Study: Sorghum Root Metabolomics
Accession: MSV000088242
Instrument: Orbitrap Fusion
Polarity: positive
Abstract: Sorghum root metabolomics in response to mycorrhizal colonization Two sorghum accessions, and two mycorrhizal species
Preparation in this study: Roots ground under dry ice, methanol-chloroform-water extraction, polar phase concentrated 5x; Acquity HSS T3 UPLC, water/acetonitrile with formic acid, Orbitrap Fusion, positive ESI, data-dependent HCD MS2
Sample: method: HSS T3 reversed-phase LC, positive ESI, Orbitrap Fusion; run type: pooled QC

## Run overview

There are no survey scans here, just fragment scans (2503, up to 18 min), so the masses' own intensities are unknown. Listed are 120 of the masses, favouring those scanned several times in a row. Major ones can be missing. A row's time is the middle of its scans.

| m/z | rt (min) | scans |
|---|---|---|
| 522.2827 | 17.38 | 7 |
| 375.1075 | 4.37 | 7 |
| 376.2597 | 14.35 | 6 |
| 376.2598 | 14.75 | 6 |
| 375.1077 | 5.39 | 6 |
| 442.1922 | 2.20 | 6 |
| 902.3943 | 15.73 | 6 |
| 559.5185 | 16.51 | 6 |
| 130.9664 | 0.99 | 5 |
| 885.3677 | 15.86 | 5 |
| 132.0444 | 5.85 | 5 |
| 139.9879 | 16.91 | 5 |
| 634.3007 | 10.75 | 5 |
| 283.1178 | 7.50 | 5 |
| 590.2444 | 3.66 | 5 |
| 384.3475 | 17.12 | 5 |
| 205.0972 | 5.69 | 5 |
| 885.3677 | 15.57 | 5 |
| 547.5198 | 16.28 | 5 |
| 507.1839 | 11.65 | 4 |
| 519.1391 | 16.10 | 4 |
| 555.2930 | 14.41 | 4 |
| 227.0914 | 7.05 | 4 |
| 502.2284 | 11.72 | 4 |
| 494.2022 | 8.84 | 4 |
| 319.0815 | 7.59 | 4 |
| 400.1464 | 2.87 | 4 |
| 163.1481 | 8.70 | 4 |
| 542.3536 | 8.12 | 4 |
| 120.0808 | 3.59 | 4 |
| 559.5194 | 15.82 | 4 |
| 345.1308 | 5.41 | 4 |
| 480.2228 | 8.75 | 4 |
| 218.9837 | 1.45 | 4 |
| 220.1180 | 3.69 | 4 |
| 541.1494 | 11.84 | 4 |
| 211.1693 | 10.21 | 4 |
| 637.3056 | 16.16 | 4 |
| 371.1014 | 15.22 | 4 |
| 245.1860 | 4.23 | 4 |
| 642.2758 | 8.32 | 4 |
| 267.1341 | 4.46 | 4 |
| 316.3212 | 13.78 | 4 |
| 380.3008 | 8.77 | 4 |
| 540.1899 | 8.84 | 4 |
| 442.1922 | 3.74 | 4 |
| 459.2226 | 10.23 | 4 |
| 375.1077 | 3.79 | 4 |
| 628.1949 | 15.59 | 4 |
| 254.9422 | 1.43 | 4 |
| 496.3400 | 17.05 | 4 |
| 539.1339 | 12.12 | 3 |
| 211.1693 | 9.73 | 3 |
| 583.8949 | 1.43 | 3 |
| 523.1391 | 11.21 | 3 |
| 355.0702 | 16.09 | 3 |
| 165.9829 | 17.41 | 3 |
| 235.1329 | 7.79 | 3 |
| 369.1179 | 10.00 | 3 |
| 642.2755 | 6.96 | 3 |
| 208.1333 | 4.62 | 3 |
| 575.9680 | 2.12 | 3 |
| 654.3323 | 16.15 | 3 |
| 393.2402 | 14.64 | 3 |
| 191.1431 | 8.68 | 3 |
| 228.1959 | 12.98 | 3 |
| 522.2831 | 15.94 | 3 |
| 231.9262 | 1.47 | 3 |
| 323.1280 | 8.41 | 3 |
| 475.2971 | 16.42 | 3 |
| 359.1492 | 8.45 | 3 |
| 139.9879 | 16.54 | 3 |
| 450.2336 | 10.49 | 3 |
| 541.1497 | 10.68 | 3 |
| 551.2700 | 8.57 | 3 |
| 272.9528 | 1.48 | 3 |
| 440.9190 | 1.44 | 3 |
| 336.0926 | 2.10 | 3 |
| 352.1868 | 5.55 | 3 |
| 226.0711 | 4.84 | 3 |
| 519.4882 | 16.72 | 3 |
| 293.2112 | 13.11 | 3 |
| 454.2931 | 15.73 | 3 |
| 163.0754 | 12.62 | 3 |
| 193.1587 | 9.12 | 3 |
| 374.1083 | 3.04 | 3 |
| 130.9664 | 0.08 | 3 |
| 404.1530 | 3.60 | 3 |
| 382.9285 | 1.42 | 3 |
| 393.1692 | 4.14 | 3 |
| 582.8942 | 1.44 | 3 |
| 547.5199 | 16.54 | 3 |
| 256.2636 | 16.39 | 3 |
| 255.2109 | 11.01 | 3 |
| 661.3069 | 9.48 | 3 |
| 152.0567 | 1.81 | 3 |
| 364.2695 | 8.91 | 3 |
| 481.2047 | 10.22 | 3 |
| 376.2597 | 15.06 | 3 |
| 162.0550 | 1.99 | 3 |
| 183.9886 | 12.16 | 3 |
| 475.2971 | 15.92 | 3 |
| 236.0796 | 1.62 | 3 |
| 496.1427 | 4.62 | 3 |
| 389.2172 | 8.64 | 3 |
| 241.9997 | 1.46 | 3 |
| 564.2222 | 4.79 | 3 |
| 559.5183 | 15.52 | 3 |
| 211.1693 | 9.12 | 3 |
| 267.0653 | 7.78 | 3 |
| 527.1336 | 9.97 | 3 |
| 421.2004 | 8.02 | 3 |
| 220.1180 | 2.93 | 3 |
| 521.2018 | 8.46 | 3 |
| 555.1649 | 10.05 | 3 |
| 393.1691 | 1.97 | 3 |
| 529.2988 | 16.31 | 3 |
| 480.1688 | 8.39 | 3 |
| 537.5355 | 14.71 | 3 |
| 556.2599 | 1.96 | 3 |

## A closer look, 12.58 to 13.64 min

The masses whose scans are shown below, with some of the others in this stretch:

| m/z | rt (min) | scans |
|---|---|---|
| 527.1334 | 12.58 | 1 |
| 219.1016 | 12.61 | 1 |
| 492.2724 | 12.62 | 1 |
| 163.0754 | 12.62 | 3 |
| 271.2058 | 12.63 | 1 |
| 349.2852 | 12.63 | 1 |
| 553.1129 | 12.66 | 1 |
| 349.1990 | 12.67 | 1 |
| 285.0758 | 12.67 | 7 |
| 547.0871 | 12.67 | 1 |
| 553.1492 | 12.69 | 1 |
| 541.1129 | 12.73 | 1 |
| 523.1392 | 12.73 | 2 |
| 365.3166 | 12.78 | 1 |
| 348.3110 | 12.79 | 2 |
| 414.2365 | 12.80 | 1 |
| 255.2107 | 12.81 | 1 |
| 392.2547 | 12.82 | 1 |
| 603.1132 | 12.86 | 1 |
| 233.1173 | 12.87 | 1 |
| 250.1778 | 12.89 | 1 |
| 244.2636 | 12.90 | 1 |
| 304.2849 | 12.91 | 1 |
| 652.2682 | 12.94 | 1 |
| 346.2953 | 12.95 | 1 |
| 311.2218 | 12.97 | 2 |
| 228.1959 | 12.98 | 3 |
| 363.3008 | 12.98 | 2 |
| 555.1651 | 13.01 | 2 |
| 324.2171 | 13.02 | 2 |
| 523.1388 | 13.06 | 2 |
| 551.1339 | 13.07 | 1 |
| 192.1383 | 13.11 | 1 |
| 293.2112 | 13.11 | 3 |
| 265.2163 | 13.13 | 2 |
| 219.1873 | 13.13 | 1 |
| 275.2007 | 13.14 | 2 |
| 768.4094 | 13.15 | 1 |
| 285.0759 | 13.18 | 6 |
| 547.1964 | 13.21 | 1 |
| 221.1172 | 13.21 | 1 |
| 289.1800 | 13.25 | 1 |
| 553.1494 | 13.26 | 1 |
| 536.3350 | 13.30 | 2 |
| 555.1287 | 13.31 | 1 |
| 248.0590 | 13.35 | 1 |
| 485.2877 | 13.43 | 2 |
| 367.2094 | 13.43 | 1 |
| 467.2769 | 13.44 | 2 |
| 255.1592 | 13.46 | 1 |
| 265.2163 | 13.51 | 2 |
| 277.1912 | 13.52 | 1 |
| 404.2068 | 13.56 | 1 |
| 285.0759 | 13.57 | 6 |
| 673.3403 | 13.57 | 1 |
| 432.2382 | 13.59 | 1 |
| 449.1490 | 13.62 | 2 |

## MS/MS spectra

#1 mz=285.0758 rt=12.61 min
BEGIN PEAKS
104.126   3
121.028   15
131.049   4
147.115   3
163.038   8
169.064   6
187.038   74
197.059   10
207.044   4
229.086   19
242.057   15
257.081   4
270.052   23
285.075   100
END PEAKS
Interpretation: [M+H]+ of C16H12O5; a weak lead is Genkwanin, COc1cc(O)c2c(=O)cc(-c3ccc(O)cc3)oc2c1 or something close to it. (p = 0.54).
Peak assignments:
  m/z 121.028 C7H5O2+
  m/z 131.049 C9H7O+
  m/z 163.038 C9H7O3+
  m/z 169.064 C12H9O+
  m/z 187.038 C11H7O3+ loss of C5H6O2
  m/z 197.059 C13H9O2+ loss of C3H4O3
  m/z 229.086 C14H13O3+ loss of C2O2
  m/z 242.057 C14H10O4+•
  m/z 257.081 C15H13O4+ loss of CO
  m/z 270.052 C15H10O5+•
  m/z 285.075 precursor
Ranked candidates for C16H12O5 [M+H]+:
  Genkwanin, COc1cc(O)c2c(=O)cc(-c3ccc(O)cc3)oc2c1, p=38%
  Prunetin, COc1cc(O)c2c(=O)c(-c3ccc(O)cc3)coc2c1, p=6%
  something else, p=56%

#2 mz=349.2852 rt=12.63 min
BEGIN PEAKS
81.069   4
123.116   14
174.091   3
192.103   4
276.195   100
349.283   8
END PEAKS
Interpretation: Ion C21H37N2O2+, likely [M+H]+ of C21H36N2O2; structure open. (p = 0.87).
Peak assignments:
  m/z 123.116 C9H15+
  m/z 276.195 C17H26NO2+ loss of C4H11N
  m/z 349.283 precursor
Ranked candidates for C21H36N2O2 [M+H]+:
  CCCCCCC=CC1CC(=O)N(C2CC(C)(C)NC(C)(C)C2)C1=O, p=19%
  CC1(C)CC(NC(=O)CC23CC4CC(CC(O)(C4)C2)C3)CC(C)(C)N1 (in silico), p=7%
  something else, p=74%

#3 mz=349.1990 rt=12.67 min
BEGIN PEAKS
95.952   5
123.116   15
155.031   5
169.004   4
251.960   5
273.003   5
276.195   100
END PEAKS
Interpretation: Best ion formula, uncertain: C18H30NaO5+. Another ion of the same compound would help confirm this.

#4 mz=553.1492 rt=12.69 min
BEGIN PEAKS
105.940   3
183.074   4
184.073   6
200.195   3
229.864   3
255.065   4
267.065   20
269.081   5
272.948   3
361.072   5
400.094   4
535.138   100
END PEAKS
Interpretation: Best ion formula, uncertain: C32H25O9+. (p = 0.73).
Peak assignments:
  m/z 267.065 C16H11O4+
  m/z 535.138 C32H23O8+ loss of H2O

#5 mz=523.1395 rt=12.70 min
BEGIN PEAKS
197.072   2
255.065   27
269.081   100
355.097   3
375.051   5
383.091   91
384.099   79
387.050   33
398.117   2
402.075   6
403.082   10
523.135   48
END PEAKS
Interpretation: Best ion formula, uncertain: C31H23O8+.

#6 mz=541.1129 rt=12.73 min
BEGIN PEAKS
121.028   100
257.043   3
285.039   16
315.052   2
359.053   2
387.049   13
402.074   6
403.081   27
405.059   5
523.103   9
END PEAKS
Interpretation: The ion is C30H21O10+. (p = 0.92).
Peak assignments:
  m/z 121.028 C7H5O2+
  m/z 285.039 C15H9O6+
  m/z 405.059 C22H13O8+

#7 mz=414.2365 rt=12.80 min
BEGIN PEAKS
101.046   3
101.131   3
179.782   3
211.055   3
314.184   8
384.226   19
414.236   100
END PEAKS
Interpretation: The ion is C21H33N3NaO4+. Another ion of the same compound would help confirm this.

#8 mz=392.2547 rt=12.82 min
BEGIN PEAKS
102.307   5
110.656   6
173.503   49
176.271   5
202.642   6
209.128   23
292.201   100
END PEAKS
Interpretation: Ion C21H34N3O4+, likely [M+H]+ of C21H33N3O4; structure open. (p = 0.99).
Peak assignments:
  m/z 209.128 C11H17N2O2+
  m/z 292.201 C16H26N3O2+

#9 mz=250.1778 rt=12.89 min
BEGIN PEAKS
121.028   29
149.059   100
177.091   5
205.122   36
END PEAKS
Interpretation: The ion is C13H25NNaO2+. Another ion of the same compound would help confirm this. Some main peaks are unassigned, so the spectrum may be mixed.

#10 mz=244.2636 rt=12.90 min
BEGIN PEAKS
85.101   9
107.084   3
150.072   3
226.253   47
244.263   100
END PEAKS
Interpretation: Ion C15H34NO+, likely [M+H]+ of C15H33NO; structure open. (p = 0.88).
Peak assignments:
  m/z 85.101 C6H13+
  m/z 226.253 C15H32N+ loss of H2O
  m/z 244.263 precursor

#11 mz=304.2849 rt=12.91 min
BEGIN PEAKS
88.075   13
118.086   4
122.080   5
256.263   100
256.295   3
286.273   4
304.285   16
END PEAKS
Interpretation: The ion is C17H38NO3+. (p = 1.00).
Peak assignments:
  m/z 88.075 C4H10NO+
  m/z 118.086 C5H12NO2+
  m/z 122.080 C4H12NO3+
  m/z 256.263 C16H34NO+ loss of CH4O2
  m/z 286.273 C17H36NO2+ loss of H2O
  m/z 304.285 precursor

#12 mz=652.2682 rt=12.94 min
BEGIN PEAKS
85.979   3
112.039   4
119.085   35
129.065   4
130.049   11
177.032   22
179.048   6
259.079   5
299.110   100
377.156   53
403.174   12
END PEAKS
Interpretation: Small ions: 130.049 C5H8NO3+, 119.085 C9H11+.

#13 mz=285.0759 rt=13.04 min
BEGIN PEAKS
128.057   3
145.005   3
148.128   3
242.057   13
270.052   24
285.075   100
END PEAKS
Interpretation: Ion C16H13O5+, likely [M+H]+ of C16H12O5; structure open. (p = 0.88).
Peak assignments:
  m/z 242.057 C14H10O4+•
  m/z 270.052 C15H10O5+•
  m/z 285.075 precursor
Ranked candidates:
  2-(3-hydroxy-4-methoxyphenyl)chromenylium-5,7-diol, COc1ccc(-c2ccc3c(O)cc(O)cc3[o+]2)cc1O as [M]+, p=12%
  Obtusifolin, COc1c(O)c(C)cc2c1C(=O)c1c(O)cccc1C2=O as [M+H]+, p=6%
  something else, p=82%

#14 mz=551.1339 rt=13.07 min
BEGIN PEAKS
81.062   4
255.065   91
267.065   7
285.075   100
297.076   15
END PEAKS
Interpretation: Ranked ion formulas (unconfirmed): C27H28NaO9S+ 0.19.

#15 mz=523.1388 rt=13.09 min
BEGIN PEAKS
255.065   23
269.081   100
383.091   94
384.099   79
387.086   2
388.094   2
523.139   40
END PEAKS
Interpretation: Best ion formula, uncertain: C31H23O8+.

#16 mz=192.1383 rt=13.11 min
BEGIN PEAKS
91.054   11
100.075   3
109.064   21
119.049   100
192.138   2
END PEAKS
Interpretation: The ion is C12H18NO+. (p = 1.00).
Peak assignments:
  m/z 91.054 C7H7+
  m/z 109.064 C7H9O+ loss of C5H9N
  m/z 119.049 C8H7O+ loss of C4H11N
  m/z 192.138 precursor

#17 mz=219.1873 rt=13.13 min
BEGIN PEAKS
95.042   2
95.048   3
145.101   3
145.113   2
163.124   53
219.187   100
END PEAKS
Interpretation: Ion C12H28OP+, likely [M+H]+ of C12H27OP; structure open. (p = 0.85).
Peak assignments:
  m/z 163.124 C8H20OP+ loss of C4H8
  m/z 219.187 precursor
Ranked candidates for C12H27OP [M+H]+:
  Tributylphosphine oxide, CCCCP(=O)(CCCC)CCCC, p=12%
  something else, p=88%

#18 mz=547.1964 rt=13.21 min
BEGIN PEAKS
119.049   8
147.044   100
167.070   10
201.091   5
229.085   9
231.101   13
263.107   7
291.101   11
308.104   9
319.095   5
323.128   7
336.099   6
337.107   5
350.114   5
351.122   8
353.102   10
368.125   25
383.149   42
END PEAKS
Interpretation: Ion C31H31O9+, likely [M+H]+ of C31H30O9; structure open. (p = 0.72).
Peak assignments:
  m/z 119.049 C8H7O+
  m/z 147.044 C9H7O2+
  m/z 167.070 C9H11O3+
  m/z 201.091 C13H13O2+
  m/z 229.085 C14H13O3+
  m/z 231.101 C14H15O3+
  m/z 291.101 C19H15O3+
  m/z 319.095 C20H15O4+
  m/z 351.122 C21H19O5+

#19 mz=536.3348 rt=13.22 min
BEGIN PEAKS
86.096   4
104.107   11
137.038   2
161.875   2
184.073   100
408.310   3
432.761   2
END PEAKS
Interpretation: Ion C26H51NO8P+, likely [M+H]+ of C26H50NO8P; structure open. (p = 0.86).
Peak assignments:
  m/z 104.107 C5H14NO+
  m/z 184.073 C5H15NO4P+

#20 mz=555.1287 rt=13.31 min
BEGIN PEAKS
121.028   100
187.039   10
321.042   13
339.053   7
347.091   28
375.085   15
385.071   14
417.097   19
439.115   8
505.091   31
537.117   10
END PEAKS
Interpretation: Best ion formula, uncertain: C31H23O10+. Another ion of the same compound would help confirm this. (p = 0.59).
Peak assignments:
  m/z 121.028 C7H5O2+
  m/z 187.039 C11H7O3+
  m/z 375.085 C22H15O6+
  m/z 439.115 C27H19O6+
  m/z 505.091 C30H17O8+
  m/z 537.117 C31H21O9+ loss of H2O

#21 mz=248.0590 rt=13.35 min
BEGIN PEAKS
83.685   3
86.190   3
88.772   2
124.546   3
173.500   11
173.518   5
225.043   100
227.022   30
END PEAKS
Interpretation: Likely siloxane background ion. (p = 0.95)

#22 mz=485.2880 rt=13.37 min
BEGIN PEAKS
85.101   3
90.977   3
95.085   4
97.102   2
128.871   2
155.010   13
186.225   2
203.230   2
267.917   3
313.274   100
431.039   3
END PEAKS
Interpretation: Tentatively the lipid LPG 16:0 (C22H45O9P, [M+H]+).

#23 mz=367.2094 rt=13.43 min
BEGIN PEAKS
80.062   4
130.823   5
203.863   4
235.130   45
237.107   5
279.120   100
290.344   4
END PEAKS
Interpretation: Best ion formula, uncertain: C18H32NaO6+. (p = 0.77).
Peak assignments:
  m/z 235.130 C12H20NaO3+
  m/z 279.120 C13H20NaO5+ loss of C5H12O

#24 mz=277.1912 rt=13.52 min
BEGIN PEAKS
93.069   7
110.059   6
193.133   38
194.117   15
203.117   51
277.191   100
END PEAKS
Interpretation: Ion C16H25N2O2+, likely [M+H]+ of C16H24N2O2; structure open. (p = 0.98).
Peak assignments:
  m/z 93.069 C7H9+
  m/z 110.059 C6H8NO+
  m/z 193.133 C11H17N2O+ loss of C5H8O
  m/z 194.117 C11H16NO2+ loss of C5H9N
  m/z 203.117 C12H15N2O+ loss of C4H10O
  m/z 277.191 precursor
Ranked candidates for C16H24N2O2 [M+H]+:
  CC(C)(C)C(=O)Nc1cccc(NC(=O)C(C)(C)C)c1, p=21%
  CC(C)(C)C(=O)Nc1ccc(NC(=O)C(C)(C)C)cc1, p=9%
  something else, p=70%

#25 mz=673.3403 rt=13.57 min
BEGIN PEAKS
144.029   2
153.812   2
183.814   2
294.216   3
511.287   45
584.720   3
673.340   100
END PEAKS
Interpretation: Best ion formula, uncertain: C31H54NaO14+. A better scan would help confirm this. (p = 0.82)

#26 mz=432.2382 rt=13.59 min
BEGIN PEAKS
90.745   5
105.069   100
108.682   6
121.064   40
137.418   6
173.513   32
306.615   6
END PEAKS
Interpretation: Ion C24H34NO6+, likely [M+NH4]+ of C24H30O6; structure open. (p = 0.99).
Peak assignments:
  m/z 105.069 C8H9+
  m/z 121.064 C8H9O+

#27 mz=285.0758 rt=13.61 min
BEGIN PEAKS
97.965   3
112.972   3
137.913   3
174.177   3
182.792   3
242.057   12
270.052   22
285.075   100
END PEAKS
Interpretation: Ion C16H13O5+, likely [M+H]+ of C16H12O5; structure open. (p = 0.77).
Peak assignments:
  m/z 242.057 C14H10O4+•
  m/z 270.052 C15H10O5+•
  m/z 285.075 precursor
Ranked candidates:
  2-(3-hydroxy-4-methoxyphenyl)chromenylium-5,7-diol, COc1ccc(-c2ccc3c(O)cc(O)cc3[o+]2)cc1O as [M]+, p=11%
  2-(2,4-dihydroxyphenyl)-3-methoxychromen-7-one, COc1cc2ccc(=O)cc-2oc1-c1ccc(O)cc1O as [M+H]+, p=5%
  something else, p=84%

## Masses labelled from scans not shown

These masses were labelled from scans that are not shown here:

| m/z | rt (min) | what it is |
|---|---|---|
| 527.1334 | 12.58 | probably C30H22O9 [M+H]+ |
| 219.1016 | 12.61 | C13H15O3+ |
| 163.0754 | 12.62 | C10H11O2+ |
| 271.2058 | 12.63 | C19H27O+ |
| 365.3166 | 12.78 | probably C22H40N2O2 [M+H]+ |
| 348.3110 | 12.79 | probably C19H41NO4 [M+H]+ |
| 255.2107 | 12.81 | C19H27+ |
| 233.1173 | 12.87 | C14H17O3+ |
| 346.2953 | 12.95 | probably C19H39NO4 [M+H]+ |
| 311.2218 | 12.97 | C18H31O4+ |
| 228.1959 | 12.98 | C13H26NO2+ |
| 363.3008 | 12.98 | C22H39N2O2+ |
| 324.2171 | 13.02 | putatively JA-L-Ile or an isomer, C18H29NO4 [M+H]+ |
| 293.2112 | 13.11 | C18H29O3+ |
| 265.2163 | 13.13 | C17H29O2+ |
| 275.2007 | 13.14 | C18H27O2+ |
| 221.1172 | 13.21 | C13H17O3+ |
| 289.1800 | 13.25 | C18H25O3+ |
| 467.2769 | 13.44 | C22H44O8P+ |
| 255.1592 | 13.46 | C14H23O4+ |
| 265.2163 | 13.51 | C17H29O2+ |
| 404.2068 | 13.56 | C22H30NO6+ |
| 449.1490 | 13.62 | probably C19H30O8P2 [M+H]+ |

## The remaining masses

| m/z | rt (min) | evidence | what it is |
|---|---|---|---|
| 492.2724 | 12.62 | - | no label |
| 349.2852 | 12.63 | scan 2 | probably C21H36N2O2 [M+H]+ |
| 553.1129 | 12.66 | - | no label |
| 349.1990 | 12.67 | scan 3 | tentatively C18H30NaO5+ |
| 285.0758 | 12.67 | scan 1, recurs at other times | tentatively Genkwanin or an isomer, C16H12O5 [M+H]+ (perhaps background, or a peak's tail) |
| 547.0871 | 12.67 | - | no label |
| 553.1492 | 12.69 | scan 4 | tentatively C32H25O9+ |
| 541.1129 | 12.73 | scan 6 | C30H21O10+ |
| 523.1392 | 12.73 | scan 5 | tentatively C31H23O8+ |
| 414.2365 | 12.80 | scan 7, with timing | probably [M+Na]+ of the molecule that gives 392.2547 (C21H33N3O4) |
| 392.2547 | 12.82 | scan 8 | probably C21H33N3O4 [M+H]+ |
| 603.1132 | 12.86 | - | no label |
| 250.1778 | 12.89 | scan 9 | probably C13H25NNaO2+ (the spectrum may be mixed) |
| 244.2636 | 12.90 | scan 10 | probably C15H33NO [M+H]+ |
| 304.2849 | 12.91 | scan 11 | C17H38NO3+ |
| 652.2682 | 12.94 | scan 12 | no label |
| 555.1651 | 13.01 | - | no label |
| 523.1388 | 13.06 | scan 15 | tentatively C31H23O8+ |
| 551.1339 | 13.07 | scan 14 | no label |
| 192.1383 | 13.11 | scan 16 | C12H18NO+ |
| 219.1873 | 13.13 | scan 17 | probably C12H27OP [M+H]+ |
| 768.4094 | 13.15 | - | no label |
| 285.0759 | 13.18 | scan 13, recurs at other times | probably C16H12O5 [M+H]+ (perhaps background, or a peak's tail) |
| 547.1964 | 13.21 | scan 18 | probably C31H30O9 [M+H]+ |
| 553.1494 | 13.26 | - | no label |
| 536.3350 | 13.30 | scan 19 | probably C26H50NO8P [M+H]+ |
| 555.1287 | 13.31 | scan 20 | tentatively C31H23O10+ |
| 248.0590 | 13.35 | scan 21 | probably a siloxane background ion |
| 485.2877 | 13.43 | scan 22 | tentatively LPG 16:0, C22H45O9P [M+H]+ |
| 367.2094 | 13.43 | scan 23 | tentatively C18H32NaO6+ |
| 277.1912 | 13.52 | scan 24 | probably C16H24N2O2 [M+H]+ |
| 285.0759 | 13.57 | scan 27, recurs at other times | probably C16H12O5 [M+H]+ (perhaps background, or a peak's tail) |
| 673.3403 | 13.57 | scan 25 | tentatively C31H54NaO14+ |
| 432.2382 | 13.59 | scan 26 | probably C24H30O6 [M+NH4]+ |

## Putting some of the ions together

- At 12.82 min, 2 masses probably come from one molecule, C21H33N3O4: 392.2547 [M+H]+ and 414.2365 [M+Na]+.